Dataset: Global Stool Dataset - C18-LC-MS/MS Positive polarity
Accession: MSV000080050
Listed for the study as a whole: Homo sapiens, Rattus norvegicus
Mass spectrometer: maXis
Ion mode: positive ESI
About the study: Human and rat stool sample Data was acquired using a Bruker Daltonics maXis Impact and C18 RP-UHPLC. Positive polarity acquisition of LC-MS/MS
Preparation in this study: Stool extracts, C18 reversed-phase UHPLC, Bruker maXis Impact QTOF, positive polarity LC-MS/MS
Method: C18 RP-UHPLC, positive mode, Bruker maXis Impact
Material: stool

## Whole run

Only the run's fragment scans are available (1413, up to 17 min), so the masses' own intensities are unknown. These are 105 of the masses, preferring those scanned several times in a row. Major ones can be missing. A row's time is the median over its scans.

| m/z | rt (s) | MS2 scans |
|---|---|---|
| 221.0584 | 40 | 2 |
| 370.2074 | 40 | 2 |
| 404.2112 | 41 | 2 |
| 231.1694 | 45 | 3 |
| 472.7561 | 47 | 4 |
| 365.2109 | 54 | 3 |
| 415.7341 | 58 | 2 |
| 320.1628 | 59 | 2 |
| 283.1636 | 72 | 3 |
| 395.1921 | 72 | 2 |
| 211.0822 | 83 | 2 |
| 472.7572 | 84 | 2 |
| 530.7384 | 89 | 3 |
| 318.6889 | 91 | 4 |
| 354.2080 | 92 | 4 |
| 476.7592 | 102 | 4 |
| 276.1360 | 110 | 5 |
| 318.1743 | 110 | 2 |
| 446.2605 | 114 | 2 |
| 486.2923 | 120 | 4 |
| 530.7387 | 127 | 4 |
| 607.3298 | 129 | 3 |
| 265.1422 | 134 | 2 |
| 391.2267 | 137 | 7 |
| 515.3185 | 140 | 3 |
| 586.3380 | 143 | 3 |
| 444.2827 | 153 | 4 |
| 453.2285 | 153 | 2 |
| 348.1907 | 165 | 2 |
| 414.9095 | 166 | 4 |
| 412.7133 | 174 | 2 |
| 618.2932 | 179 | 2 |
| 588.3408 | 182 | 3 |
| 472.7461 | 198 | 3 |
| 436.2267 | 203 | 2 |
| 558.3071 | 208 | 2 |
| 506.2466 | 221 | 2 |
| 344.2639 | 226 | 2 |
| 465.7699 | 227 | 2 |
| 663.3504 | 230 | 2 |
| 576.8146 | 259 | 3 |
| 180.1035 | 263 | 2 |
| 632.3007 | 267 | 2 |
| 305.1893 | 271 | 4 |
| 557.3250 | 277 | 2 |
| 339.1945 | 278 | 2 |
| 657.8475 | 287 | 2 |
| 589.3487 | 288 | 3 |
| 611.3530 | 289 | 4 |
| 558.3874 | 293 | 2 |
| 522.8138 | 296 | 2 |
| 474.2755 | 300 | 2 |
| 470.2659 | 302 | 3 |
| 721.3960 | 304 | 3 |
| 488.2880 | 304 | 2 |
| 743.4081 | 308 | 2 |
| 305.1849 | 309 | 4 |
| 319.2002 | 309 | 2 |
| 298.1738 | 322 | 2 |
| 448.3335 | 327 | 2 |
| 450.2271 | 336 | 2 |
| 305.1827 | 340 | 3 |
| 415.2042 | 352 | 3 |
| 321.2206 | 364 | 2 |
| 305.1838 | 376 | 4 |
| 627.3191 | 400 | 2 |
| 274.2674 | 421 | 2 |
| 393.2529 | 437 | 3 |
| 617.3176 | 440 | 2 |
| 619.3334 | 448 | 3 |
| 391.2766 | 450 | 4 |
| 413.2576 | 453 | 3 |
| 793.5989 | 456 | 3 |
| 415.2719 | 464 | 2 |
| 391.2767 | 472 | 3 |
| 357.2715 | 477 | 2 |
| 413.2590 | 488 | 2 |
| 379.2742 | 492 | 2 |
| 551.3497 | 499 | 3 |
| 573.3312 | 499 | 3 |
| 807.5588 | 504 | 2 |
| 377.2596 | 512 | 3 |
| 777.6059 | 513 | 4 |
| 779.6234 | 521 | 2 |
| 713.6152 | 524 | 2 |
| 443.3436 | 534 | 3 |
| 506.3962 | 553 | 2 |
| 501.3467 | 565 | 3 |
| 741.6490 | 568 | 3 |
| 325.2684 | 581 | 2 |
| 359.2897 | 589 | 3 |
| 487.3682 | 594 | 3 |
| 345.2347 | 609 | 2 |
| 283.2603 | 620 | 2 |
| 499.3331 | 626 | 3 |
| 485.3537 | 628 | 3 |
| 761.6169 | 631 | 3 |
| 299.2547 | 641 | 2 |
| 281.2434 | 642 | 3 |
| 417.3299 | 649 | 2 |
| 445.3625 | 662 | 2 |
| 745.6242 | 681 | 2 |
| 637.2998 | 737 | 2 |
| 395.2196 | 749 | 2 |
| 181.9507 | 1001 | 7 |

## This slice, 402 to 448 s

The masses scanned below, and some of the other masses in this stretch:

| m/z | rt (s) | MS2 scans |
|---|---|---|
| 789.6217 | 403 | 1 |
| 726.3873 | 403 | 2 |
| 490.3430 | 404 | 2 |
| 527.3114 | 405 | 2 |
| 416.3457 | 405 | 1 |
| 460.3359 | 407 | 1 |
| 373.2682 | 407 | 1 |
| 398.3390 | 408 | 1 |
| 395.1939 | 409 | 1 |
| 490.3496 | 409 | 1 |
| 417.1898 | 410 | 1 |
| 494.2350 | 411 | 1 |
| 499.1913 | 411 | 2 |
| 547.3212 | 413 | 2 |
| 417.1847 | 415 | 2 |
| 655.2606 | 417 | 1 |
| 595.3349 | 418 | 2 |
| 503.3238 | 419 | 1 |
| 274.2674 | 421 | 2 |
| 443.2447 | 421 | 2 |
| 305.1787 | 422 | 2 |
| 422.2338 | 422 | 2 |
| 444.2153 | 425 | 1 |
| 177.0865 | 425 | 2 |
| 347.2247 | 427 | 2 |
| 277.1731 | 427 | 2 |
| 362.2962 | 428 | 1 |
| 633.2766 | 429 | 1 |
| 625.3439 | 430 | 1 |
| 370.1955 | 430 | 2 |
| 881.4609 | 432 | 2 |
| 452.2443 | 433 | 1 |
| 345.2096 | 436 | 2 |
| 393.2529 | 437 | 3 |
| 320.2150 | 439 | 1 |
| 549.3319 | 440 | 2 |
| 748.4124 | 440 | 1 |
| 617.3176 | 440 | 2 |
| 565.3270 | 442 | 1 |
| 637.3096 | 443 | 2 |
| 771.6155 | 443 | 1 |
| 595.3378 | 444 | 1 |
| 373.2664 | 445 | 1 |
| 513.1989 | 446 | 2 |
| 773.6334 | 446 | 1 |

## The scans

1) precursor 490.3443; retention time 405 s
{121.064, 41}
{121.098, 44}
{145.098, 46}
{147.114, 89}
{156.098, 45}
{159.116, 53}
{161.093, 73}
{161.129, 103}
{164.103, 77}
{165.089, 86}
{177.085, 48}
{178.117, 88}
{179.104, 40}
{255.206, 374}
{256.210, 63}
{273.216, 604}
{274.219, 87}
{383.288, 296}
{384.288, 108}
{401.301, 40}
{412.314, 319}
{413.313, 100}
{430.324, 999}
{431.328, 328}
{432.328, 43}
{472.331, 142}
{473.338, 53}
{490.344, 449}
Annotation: Precursor loses H2O to 472.331, C2H4O2 to 430.324. Small ions: 159.116 C12H15+.

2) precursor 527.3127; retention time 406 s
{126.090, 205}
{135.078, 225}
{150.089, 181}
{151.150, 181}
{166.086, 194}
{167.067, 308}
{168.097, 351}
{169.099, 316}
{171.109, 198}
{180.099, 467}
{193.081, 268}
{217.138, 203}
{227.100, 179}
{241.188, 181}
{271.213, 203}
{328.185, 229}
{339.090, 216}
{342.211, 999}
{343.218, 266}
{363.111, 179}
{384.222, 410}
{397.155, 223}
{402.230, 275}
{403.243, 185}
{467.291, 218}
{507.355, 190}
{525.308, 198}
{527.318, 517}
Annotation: Precursor loses C2H4O2 to 467.291.

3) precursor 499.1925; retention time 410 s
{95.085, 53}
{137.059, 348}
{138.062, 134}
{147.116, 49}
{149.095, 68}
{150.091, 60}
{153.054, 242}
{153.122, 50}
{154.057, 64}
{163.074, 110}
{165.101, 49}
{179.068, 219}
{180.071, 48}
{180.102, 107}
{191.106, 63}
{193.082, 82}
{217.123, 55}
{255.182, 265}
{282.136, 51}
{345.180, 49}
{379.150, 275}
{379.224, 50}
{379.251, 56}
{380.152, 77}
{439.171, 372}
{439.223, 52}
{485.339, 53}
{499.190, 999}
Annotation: Precursor loses C2H4O2 to 439.171. Best ion formula, uncertain: C25H32NaO9+.
Chance of each structure for C25H32O9 [M+Na]+: COc1cc(CCC(CC(CCc2cc(O)c(O)c(OC)c2)OC(C)=O)OC(C)=O)ccc1O: 15%; something else: 85%

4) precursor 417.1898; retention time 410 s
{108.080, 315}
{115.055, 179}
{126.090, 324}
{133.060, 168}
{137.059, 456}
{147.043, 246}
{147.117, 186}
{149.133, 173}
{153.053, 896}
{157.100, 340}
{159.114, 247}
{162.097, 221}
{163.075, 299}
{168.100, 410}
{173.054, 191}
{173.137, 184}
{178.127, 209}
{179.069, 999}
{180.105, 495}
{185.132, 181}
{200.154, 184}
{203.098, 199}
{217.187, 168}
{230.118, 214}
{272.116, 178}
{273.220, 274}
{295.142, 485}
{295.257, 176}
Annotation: Small ions: 173.054 C6H9N2O4+, 149.133 C11H17+, 147.117 C11H15+, 115.055 C9H7+.

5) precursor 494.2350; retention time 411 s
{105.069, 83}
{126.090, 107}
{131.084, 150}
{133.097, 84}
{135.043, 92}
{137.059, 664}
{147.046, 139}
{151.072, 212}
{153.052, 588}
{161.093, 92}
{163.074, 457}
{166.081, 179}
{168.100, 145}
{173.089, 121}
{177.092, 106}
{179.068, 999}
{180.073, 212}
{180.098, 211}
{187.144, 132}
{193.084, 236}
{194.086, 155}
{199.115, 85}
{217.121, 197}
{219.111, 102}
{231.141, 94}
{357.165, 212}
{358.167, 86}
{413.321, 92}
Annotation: Best ion formula, uncertain: C25H36NO9+. This ion alone may not settle the call.

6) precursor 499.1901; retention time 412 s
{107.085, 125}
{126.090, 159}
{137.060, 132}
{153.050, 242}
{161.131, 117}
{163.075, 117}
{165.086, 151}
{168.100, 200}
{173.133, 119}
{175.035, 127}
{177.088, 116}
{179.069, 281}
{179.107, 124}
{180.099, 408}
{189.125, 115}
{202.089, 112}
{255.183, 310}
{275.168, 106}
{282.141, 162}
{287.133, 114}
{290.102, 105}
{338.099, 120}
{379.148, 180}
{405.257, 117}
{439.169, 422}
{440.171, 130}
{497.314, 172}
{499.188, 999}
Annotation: Precursor loses C2H4O2 to 439.169. Best ion formula, uncertain: C25H32NaO9+. A better scan would help confirm this.
Chance of each structure for C25H32O9 [M+Na]+: COc1cc(CCC(CC(CCc2cc(O)c(O)c(OC)c2)OC(C)=O)OC(C)=O)ccc1O: 11%; something else: 89%

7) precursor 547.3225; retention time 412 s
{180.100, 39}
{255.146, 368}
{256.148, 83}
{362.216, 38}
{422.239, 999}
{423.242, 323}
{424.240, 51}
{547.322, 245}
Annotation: C32H43N4O4+; most likely C32H42N4O4 as [M+H]+. No structure assigned. Likely class: Tetrapyrroles and derivatives.

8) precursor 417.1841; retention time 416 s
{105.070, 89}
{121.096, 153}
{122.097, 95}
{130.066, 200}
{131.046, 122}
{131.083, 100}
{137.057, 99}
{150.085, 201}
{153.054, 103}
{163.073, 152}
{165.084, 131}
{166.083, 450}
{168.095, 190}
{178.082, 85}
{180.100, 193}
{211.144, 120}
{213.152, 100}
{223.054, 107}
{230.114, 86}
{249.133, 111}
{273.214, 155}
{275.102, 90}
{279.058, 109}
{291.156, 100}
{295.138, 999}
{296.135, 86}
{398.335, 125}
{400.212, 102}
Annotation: Small ions: 130.066 C9H8N+, 122.097 C8H12N+, 121.096 C4H13N2O2+, 105.070 C8H9+. Often a marker: 130.066 (indole methylene); isomers are possible.

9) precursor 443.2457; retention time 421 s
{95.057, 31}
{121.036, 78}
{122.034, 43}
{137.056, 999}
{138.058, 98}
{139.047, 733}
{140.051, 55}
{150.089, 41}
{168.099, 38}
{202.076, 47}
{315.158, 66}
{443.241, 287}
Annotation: Best ion formula, uncertain: C26H35O6+. A better scan would help confirm this. Much of the strong signal is not assigned to this ion.

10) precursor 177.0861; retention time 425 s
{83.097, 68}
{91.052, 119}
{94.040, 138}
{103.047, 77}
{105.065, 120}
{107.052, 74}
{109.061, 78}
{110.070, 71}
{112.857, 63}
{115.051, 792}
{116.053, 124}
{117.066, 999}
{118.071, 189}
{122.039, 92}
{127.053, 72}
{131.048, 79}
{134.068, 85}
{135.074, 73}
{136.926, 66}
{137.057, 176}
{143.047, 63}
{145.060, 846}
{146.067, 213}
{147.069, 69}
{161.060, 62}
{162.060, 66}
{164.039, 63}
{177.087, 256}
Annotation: Precursor loses CH4O to 145.060, C2H4O2 to 117.066. Small ions: 145.060 C5H9N2O3+, 105.065 C3H9N2O2+.

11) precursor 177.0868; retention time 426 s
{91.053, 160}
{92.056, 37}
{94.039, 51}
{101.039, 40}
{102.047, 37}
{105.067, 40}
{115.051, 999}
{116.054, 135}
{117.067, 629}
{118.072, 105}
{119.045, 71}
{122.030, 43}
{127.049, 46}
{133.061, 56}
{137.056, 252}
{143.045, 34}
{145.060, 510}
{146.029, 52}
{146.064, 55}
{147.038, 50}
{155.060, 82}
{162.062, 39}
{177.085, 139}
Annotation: Precursor loses CH4O to 145.060, C2H4O2 to 117.067. Formula candidates: C6H13N2O4+ 0.46.

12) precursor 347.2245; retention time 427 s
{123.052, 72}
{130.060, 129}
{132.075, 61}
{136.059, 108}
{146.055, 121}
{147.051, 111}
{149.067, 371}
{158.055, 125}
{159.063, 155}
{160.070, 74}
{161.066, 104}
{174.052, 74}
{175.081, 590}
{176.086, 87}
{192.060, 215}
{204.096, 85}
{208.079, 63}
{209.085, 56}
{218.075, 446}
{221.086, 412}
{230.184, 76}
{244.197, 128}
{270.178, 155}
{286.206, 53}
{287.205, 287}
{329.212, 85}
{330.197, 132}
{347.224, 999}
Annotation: Precursor loses NH3 to 330.197, H2O to 329.212, C2H4O2 to 287.205.

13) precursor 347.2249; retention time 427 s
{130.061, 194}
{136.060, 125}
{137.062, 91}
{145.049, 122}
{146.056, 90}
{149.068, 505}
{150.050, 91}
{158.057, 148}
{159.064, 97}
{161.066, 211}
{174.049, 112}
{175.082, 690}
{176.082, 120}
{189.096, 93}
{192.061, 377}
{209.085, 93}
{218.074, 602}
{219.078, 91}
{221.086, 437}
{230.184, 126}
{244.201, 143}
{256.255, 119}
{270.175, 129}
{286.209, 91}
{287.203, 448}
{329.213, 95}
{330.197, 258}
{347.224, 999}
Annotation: Precursor loses NH3 to 330.197, H2O to 329.213, C2H4O2 to 287.203.

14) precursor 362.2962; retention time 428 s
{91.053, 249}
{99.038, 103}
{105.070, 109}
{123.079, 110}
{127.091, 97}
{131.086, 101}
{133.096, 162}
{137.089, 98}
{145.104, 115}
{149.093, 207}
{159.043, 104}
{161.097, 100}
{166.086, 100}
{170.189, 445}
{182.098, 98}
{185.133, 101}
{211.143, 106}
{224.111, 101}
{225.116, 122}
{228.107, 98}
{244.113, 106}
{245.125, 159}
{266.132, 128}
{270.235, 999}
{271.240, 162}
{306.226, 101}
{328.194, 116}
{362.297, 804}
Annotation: Small ions: 133.096 C5H13N2O2+, 131.086 C10H11+, 105.070 C8H9+.

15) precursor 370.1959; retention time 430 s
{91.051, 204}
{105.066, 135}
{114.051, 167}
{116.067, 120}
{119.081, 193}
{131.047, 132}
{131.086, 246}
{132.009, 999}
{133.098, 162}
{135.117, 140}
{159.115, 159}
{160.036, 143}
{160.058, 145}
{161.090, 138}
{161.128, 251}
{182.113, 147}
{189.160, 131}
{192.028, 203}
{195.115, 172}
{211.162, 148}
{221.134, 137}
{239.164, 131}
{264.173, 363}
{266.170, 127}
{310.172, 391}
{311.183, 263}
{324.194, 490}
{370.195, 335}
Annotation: Precursor loses C2H4O2 to 310.172. Small ions: 135.117 C10H15+, 131.086 C10H11+.

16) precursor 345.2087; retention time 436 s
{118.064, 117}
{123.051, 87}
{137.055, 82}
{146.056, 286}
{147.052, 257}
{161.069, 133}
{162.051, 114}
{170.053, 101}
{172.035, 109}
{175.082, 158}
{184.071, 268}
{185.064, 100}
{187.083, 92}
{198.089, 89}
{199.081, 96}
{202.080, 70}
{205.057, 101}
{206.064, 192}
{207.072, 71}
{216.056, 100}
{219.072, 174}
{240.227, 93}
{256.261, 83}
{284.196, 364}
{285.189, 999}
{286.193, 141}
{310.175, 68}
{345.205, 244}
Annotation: Precursor loses C2H4O2 to 285.189. Best ion formula, uncertain: C21H29O4+. A better scan would help confirm this. Much of the strong signal is not assigned to this ion.

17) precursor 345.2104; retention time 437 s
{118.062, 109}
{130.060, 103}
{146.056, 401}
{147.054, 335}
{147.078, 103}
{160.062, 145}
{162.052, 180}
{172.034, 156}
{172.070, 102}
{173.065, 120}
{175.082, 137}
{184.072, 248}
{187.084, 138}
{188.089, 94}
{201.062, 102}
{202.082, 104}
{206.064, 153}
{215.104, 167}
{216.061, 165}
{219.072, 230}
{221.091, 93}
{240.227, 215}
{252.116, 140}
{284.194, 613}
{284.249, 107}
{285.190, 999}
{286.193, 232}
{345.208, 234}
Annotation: Precursor loses C2H4O2 to 285.190. Small ions: 172.070 C6H10N3O3+.

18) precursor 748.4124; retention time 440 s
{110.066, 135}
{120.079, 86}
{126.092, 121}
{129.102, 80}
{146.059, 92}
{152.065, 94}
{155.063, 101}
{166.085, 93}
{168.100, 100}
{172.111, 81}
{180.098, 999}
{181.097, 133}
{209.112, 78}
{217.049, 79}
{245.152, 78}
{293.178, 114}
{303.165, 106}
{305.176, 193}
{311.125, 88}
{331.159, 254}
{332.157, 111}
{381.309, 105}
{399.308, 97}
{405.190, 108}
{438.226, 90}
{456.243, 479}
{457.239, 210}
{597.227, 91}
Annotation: Small ions: 126.092 C7H12NO+.

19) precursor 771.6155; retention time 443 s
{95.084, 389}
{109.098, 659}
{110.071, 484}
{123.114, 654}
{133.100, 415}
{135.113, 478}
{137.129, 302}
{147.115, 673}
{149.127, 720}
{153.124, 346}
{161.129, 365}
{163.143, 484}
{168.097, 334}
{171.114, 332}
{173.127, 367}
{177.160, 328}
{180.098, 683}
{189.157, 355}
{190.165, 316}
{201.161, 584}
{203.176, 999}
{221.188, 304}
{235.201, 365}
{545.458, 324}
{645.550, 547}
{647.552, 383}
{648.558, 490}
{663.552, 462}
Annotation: Small ions: 163.143 C7H19N2O2+, 149.127 C6H17N2O2+.

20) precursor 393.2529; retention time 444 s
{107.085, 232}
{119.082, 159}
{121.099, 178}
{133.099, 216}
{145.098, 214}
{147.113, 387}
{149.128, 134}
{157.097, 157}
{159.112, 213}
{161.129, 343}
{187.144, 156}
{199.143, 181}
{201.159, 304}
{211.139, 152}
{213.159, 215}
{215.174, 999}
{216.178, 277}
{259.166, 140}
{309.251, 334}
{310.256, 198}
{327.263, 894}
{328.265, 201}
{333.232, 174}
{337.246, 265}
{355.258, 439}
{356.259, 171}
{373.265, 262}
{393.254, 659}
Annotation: Precursor loses C2H4O2 to 333.232. Small ions: 107.085 C8H11+.

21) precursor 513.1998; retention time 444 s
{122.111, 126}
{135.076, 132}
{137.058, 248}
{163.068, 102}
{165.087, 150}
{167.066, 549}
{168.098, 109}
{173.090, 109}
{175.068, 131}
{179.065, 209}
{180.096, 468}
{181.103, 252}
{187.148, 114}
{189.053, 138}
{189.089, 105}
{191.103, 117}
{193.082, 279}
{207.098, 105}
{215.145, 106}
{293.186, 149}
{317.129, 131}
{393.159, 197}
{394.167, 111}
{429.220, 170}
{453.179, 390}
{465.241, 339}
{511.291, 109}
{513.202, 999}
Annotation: Precursor loses C2H4O2 to 453.179.

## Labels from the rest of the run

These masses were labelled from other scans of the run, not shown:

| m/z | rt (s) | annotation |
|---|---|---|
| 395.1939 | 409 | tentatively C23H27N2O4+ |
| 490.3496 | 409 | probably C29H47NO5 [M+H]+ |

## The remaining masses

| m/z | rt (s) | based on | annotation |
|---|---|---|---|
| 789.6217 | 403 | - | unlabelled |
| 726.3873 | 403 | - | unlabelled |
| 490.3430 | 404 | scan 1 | unlabelled |
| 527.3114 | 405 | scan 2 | unlabelled |
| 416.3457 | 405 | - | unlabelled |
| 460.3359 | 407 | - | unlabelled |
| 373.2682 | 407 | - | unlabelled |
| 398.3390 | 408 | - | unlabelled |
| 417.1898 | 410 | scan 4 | unlabelled |
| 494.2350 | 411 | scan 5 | tentatively C25H36NO9+ |
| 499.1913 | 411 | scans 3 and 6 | tentatively C25H32NaO9+ |
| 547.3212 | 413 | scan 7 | probably C32H42N4O4 [M+H]+ |
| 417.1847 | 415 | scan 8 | unlabelled |
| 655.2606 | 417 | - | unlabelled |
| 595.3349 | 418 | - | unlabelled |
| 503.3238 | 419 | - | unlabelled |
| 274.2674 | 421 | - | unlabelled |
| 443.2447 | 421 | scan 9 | tentatively C26H35O6+ (the spectrum may be mixed) |
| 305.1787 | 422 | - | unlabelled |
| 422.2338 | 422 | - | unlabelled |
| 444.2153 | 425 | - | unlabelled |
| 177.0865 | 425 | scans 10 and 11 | unlabelled |
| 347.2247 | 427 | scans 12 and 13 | unlabelled |
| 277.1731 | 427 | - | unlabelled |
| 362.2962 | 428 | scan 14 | unlabelled |
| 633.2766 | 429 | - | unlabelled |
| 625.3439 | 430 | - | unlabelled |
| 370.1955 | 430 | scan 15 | unlabelled |
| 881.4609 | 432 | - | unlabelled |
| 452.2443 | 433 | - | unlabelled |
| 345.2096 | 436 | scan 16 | tentatively C21H29O4+ (the spectrum may be mixed) |
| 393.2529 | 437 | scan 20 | unlabelled |
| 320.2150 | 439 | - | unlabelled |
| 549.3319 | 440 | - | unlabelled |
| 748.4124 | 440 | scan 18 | unlabelled |
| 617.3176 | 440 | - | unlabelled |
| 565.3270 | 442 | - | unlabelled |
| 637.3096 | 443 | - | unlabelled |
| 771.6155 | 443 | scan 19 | unlabelled |
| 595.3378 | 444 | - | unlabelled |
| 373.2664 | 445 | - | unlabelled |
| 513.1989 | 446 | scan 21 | unlabelled |
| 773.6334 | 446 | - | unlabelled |